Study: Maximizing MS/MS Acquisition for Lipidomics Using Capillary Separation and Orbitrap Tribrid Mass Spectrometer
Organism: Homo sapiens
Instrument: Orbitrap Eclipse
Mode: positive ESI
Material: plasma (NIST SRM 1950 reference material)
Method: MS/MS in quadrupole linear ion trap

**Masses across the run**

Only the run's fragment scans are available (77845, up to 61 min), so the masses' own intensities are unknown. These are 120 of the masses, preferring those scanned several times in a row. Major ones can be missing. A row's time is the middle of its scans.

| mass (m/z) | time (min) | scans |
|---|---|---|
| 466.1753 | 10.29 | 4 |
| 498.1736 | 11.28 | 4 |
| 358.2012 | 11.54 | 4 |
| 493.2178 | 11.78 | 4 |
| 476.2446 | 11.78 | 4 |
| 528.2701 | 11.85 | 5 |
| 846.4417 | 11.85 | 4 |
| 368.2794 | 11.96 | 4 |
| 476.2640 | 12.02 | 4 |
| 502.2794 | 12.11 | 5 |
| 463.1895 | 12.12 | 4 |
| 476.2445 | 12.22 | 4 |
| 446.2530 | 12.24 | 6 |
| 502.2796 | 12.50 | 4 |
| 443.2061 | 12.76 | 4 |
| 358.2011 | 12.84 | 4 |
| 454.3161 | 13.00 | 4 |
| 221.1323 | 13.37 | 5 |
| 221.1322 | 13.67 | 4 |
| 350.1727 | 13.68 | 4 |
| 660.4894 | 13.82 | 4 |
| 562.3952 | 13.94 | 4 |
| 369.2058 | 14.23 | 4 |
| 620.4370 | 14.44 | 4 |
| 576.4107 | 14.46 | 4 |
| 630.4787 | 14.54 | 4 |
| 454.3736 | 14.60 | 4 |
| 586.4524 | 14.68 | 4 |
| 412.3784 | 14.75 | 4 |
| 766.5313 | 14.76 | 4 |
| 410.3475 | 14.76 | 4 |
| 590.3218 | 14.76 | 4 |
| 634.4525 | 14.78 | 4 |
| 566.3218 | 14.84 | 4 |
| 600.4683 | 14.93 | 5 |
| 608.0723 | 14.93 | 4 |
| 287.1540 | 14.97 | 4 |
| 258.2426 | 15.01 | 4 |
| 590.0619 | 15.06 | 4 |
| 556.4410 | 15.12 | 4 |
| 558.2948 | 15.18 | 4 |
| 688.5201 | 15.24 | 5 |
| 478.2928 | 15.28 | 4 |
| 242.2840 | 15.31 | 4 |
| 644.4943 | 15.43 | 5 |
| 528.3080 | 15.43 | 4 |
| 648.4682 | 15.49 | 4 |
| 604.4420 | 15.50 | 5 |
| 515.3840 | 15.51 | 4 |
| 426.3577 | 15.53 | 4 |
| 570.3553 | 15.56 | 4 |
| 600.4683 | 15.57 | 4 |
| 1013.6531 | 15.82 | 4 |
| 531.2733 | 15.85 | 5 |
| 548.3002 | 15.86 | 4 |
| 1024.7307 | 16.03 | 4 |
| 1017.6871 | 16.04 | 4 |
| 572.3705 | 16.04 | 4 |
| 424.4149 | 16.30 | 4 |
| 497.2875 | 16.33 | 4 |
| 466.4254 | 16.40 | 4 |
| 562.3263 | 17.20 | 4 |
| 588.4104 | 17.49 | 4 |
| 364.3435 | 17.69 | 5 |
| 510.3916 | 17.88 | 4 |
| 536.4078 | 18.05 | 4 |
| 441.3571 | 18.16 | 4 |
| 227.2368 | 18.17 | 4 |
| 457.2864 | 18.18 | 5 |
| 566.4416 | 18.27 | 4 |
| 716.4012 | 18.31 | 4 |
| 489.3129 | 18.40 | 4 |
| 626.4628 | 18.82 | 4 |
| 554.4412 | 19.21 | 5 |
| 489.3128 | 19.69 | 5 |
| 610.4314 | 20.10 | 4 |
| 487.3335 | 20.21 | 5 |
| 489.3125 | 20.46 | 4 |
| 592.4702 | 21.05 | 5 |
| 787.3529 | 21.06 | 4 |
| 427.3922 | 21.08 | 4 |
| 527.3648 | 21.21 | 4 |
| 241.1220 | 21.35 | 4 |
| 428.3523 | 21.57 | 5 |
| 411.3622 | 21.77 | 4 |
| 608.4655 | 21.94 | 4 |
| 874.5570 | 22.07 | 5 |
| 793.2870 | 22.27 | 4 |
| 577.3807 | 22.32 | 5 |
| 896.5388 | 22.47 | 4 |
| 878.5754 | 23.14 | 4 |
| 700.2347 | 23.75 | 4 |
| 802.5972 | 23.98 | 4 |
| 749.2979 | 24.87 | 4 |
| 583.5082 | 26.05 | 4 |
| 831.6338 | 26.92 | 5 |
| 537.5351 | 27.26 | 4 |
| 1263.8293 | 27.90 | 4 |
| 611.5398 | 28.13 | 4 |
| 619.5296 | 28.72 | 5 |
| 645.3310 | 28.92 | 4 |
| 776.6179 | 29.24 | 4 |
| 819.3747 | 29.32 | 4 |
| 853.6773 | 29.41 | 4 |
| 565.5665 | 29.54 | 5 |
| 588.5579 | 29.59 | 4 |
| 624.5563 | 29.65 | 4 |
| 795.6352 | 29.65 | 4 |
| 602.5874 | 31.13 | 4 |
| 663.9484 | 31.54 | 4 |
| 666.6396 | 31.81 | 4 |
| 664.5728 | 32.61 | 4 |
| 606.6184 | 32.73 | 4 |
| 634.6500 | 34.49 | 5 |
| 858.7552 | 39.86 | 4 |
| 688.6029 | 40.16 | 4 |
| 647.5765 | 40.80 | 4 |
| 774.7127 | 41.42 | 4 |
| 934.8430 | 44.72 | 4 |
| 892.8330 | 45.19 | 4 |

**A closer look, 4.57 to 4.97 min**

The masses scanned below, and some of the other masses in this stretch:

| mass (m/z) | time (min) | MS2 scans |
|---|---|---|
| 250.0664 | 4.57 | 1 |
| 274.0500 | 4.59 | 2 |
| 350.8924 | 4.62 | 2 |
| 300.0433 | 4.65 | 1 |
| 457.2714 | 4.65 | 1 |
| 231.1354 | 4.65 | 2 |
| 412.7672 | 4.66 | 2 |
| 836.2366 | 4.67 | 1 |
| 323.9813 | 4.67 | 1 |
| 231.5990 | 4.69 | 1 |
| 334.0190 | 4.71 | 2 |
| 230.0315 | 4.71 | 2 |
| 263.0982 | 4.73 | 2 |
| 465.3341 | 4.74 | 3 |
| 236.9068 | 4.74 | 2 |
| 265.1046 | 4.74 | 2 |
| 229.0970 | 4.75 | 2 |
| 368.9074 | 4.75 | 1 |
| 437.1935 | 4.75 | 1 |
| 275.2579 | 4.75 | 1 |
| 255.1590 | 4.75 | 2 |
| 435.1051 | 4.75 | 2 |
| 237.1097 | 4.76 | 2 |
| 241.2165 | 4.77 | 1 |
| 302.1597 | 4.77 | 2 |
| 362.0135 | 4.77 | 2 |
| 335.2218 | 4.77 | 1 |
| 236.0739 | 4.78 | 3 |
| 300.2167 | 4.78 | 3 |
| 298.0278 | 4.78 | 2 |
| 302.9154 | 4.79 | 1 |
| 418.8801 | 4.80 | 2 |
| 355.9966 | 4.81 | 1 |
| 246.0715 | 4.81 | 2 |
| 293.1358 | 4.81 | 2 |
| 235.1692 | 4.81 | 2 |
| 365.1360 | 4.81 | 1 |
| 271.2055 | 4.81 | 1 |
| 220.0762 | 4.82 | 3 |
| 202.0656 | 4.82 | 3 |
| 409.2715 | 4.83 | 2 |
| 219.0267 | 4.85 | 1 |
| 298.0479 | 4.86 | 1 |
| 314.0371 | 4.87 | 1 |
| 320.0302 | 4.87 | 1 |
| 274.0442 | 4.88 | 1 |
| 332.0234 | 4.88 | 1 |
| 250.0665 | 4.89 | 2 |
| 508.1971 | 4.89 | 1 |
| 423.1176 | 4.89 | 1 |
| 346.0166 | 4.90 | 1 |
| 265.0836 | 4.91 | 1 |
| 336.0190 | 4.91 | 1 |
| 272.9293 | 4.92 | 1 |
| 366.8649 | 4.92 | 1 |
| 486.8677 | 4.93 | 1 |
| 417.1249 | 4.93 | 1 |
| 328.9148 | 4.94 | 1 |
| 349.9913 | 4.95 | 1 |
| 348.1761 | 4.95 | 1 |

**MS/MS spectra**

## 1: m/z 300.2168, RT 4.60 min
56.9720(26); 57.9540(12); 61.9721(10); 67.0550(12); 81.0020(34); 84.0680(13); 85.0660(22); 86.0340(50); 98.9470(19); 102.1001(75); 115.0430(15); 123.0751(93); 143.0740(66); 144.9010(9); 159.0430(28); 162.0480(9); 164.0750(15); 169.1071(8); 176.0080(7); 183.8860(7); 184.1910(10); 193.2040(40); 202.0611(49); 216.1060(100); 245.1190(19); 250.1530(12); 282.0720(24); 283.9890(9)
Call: Ion formula probably C16H30NO4+. Some main peaks are unassigned, so the spectrum may be mixed.

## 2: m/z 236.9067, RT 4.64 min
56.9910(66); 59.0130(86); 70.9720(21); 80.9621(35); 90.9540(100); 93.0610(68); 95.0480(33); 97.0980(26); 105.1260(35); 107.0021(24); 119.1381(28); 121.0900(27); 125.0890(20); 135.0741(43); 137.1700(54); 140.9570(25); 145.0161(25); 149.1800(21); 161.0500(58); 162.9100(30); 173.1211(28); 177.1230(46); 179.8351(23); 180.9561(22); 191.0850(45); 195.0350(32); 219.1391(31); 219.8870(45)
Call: Formula: undetermined. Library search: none.

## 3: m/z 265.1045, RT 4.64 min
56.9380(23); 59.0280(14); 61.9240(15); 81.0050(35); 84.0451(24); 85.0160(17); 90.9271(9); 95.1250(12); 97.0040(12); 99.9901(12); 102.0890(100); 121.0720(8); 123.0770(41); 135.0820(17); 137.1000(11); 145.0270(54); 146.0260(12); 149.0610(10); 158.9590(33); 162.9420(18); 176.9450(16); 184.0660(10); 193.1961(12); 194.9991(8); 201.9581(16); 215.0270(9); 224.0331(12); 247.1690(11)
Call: Formula: undetermined. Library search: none.

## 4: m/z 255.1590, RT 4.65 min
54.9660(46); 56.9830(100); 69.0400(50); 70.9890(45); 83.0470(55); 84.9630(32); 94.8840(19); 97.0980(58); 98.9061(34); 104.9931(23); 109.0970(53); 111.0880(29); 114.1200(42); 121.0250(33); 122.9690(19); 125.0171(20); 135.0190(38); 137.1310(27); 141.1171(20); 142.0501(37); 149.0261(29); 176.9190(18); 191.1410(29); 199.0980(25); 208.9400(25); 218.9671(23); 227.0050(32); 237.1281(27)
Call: Formula: undetermined. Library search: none.

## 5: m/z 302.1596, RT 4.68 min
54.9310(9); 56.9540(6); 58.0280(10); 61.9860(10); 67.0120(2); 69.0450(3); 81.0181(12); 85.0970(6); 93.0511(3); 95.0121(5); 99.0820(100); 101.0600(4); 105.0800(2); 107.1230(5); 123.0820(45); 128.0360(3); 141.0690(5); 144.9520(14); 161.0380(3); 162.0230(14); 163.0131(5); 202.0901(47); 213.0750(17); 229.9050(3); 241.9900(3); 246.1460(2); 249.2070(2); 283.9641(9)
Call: Composition C14H24NO6+; not identified further. This scan alone may not settle the call. Some main peaks are unassigned, so the spectrum may be mixed.

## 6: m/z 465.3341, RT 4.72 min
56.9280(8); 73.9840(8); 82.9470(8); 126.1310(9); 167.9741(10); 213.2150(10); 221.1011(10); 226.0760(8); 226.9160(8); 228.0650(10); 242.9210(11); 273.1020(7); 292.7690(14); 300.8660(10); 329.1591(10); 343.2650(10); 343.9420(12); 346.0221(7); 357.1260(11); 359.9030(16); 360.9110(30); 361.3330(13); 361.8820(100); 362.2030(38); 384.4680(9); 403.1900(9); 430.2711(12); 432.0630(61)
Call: Ion formula probably C26H50KO4+. This ion alone may not settle the call. Some main peaks are unassigned, so the spectrum may be mixed.

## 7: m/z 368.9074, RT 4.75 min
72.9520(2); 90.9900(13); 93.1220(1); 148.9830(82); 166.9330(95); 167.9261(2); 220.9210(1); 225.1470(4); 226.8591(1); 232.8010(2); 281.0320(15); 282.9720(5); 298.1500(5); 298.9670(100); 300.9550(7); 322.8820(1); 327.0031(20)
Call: Reads as inorganic or metal-containing ion.

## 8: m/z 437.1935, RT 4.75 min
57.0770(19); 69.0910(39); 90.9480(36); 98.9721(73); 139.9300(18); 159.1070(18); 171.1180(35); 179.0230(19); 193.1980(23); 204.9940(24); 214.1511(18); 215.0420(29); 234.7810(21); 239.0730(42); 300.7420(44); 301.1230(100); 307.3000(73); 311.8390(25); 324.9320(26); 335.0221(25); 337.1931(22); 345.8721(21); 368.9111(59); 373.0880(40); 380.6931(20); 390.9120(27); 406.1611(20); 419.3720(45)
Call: Ion formula probably C24H30NaO6+. This scan alone may not settle the call.

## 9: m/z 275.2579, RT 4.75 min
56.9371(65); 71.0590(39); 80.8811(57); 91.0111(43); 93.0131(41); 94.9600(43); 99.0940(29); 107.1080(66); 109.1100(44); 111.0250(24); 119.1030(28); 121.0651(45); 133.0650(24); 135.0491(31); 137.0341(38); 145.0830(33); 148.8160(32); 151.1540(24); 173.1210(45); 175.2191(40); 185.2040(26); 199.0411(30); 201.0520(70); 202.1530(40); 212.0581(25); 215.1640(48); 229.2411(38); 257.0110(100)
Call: Formula: undetermined. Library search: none.

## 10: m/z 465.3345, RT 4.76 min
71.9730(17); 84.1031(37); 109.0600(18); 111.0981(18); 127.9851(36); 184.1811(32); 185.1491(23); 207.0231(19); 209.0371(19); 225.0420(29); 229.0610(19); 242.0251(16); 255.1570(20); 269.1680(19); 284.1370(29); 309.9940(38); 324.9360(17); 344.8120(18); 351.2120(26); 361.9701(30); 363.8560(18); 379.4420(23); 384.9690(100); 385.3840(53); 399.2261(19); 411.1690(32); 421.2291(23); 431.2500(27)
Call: Ion formula probably C26H50KO4+. This ion alone may not settle the call. Some main peaks are unassigned, so the spectrum may be mixed.

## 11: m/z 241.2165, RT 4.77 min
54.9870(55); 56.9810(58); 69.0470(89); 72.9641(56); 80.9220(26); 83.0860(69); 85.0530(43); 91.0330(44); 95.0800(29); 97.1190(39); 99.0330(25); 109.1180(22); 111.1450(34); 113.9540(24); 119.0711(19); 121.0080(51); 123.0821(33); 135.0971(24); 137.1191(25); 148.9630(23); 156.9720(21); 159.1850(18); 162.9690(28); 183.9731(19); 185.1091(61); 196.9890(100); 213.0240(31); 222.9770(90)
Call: Ion formula probably C15H29O2+. Some main peaks are unassigned, so the spectrum may be mixed.

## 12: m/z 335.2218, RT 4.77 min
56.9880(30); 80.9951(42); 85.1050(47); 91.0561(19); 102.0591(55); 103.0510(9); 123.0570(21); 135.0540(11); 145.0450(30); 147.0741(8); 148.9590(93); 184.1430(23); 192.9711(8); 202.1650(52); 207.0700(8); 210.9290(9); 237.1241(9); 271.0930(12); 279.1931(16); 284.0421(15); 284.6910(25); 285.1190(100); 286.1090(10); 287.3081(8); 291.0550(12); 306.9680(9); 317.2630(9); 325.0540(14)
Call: Ion formula probably C20H31O4+.

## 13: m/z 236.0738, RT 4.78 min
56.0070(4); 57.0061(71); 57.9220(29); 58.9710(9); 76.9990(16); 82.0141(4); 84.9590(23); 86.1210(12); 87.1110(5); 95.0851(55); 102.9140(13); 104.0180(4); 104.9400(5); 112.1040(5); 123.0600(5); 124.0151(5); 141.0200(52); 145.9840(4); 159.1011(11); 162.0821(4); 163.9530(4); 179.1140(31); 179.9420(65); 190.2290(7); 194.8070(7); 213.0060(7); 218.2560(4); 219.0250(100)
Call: Formula: undetermined. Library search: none.

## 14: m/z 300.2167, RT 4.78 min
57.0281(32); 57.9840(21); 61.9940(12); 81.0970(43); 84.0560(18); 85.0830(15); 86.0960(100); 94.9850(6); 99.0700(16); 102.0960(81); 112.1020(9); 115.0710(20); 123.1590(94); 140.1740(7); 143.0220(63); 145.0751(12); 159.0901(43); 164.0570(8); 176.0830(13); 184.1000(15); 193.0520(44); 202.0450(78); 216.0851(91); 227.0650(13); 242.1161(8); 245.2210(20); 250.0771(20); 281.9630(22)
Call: Ion formula probably C16H30NO4+. Some main peaks are unassigned, so the spectrum may be mixed.

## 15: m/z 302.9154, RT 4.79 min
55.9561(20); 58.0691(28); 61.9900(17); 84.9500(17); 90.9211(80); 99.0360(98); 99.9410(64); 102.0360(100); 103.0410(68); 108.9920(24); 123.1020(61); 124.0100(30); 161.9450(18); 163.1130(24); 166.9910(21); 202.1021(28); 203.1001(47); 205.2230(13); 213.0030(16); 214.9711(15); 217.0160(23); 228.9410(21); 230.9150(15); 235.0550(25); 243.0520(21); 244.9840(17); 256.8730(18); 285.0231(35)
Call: Neutral losses: C2H6O to 256.8730. Formula: undetermined. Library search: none.

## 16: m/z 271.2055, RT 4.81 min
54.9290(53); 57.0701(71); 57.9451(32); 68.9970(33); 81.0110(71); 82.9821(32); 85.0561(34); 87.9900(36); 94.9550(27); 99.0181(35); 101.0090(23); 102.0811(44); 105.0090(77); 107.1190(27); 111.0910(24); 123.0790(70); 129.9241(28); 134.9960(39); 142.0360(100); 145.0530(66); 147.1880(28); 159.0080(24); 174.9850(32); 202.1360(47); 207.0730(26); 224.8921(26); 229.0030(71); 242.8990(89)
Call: Formula: undetermined. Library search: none.

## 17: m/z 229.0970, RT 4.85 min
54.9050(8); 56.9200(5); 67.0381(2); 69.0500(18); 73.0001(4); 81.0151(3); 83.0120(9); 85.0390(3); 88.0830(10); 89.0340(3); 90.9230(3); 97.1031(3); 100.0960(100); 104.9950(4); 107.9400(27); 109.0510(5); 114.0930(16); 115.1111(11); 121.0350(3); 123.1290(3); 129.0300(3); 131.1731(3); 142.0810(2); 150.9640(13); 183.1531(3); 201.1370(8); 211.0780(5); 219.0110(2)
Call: Formula: undetermined. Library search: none.

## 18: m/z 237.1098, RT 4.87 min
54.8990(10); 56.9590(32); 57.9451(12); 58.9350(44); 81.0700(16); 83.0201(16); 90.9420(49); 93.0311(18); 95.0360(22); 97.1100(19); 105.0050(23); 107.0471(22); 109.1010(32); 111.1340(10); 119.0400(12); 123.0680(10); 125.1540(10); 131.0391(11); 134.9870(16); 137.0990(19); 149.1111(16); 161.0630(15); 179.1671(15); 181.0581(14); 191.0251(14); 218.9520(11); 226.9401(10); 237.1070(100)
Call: Formula: undetermined. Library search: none.

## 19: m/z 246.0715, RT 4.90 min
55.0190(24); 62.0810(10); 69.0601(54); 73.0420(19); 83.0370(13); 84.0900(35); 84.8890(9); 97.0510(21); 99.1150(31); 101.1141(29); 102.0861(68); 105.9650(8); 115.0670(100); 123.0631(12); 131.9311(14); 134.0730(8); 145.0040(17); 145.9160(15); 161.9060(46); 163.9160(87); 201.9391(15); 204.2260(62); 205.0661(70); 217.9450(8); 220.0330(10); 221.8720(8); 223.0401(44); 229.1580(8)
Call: Formula: undetermined. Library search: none.

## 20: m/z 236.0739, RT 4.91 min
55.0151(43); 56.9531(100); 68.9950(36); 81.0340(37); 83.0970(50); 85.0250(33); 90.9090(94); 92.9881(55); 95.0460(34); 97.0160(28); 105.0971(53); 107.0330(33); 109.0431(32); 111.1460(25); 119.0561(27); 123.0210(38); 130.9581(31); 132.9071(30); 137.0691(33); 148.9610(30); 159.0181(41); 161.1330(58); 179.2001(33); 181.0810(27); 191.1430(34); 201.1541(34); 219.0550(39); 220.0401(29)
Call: Ion formula probably C12H14NO2S+. Some main peaks are unassigned, so the spectrum may be mixed.

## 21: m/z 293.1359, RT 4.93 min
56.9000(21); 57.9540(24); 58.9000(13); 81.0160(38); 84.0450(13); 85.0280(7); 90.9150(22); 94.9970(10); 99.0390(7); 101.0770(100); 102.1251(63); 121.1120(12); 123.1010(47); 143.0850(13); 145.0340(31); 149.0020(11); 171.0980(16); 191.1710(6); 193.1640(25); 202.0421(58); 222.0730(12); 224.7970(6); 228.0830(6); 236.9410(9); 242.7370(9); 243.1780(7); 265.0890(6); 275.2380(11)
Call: Formula: undetermined. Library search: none.

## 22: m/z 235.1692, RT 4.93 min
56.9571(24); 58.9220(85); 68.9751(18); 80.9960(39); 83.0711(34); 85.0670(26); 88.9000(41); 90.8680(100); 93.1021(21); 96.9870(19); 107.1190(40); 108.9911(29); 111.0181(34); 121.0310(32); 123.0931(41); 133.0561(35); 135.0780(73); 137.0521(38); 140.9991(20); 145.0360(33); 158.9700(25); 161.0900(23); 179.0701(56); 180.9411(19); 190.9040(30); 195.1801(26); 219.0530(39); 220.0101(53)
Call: Ion formula probably C15H23O2+. Some main peaks are unassigned, so the spectrum may be mixed.

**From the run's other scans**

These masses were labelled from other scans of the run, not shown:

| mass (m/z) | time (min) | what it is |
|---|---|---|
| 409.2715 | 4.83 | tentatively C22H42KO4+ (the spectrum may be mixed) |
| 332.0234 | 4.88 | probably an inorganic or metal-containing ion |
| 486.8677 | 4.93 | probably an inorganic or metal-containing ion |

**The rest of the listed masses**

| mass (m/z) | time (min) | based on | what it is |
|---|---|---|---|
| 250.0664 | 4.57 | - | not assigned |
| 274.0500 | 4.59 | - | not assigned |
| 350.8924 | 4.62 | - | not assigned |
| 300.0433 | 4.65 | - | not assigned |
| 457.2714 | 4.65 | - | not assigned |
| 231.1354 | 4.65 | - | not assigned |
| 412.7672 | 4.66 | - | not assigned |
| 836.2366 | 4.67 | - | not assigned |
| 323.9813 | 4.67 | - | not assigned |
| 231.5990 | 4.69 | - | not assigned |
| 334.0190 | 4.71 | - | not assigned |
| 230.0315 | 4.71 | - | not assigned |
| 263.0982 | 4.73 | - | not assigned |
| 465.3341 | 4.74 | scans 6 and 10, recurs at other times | tentatively C26H50KO4+ (the spectrum may be mixed) (perhaps background, or a peak's tail) |
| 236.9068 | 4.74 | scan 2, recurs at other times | not assigned (perhaps background, or a peak's tail) |
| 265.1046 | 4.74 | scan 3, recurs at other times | not assigned (perhaps background, or a peak's tail) |
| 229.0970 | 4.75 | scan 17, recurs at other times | not assigned (perhaps background, or a peak's tail) |
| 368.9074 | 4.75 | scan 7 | probably an inorganic or metal-containing ion |
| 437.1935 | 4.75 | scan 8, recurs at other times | tentatively C24H30NaO6+ (perhaps background, or a peak's tail) |
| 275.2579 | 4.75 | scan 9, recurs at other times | not assigned (perhaps background, or a peak's tail) |
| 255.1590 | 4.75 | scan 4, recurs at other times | not assigned (perhaps background, or a peak's tail) |
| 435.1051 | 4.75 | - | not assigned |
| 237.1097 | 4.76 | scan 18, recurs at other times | not assigned (perhaps background, or a peak's tail) |
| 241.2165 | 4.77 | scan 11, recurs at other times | tentatively C15H29O2+ (the spectrum may be mixed) (perhaps background, or a peak's tail) |
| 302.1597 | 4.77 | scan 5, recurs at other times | probably C14H24NO6+ (the spectrum may be mixed) (perhaps background, or a peak's tail) |
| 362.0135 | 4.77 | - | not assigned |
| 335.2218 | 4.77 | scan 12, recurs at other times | tentatively C20H31O4+ (perhaps background, or a peak's tail) |
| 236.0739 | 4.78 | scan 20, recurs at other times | tentatively C12H14NO2S+ (the spectrum may be mixed) (perhaps background, or a peak's tail) |
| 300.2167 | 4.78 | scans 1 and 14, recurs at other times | tentatively C16H30NO4+ (the spectrum may be mixed) (perhaps background, or a peak's tail) |
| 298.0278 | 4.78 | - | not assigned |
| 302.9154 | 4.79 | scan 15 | not assigned |
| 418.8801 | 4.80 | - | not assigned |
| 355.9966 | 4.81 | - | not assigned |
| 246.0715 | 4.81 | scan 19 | not assigned |
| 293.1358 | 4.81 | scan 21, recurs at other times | not assigned (perhaps background, or a peak's tail) |
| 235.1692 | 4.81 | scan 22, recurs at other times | tentatively C15H23O2+ (the spectrum may be mixed) (perhaps background, or a peak's tail) |
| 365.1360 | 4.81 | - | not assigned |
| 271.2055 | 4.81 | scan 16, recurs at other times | not assigned (perhaps background, or a peak's tail) |
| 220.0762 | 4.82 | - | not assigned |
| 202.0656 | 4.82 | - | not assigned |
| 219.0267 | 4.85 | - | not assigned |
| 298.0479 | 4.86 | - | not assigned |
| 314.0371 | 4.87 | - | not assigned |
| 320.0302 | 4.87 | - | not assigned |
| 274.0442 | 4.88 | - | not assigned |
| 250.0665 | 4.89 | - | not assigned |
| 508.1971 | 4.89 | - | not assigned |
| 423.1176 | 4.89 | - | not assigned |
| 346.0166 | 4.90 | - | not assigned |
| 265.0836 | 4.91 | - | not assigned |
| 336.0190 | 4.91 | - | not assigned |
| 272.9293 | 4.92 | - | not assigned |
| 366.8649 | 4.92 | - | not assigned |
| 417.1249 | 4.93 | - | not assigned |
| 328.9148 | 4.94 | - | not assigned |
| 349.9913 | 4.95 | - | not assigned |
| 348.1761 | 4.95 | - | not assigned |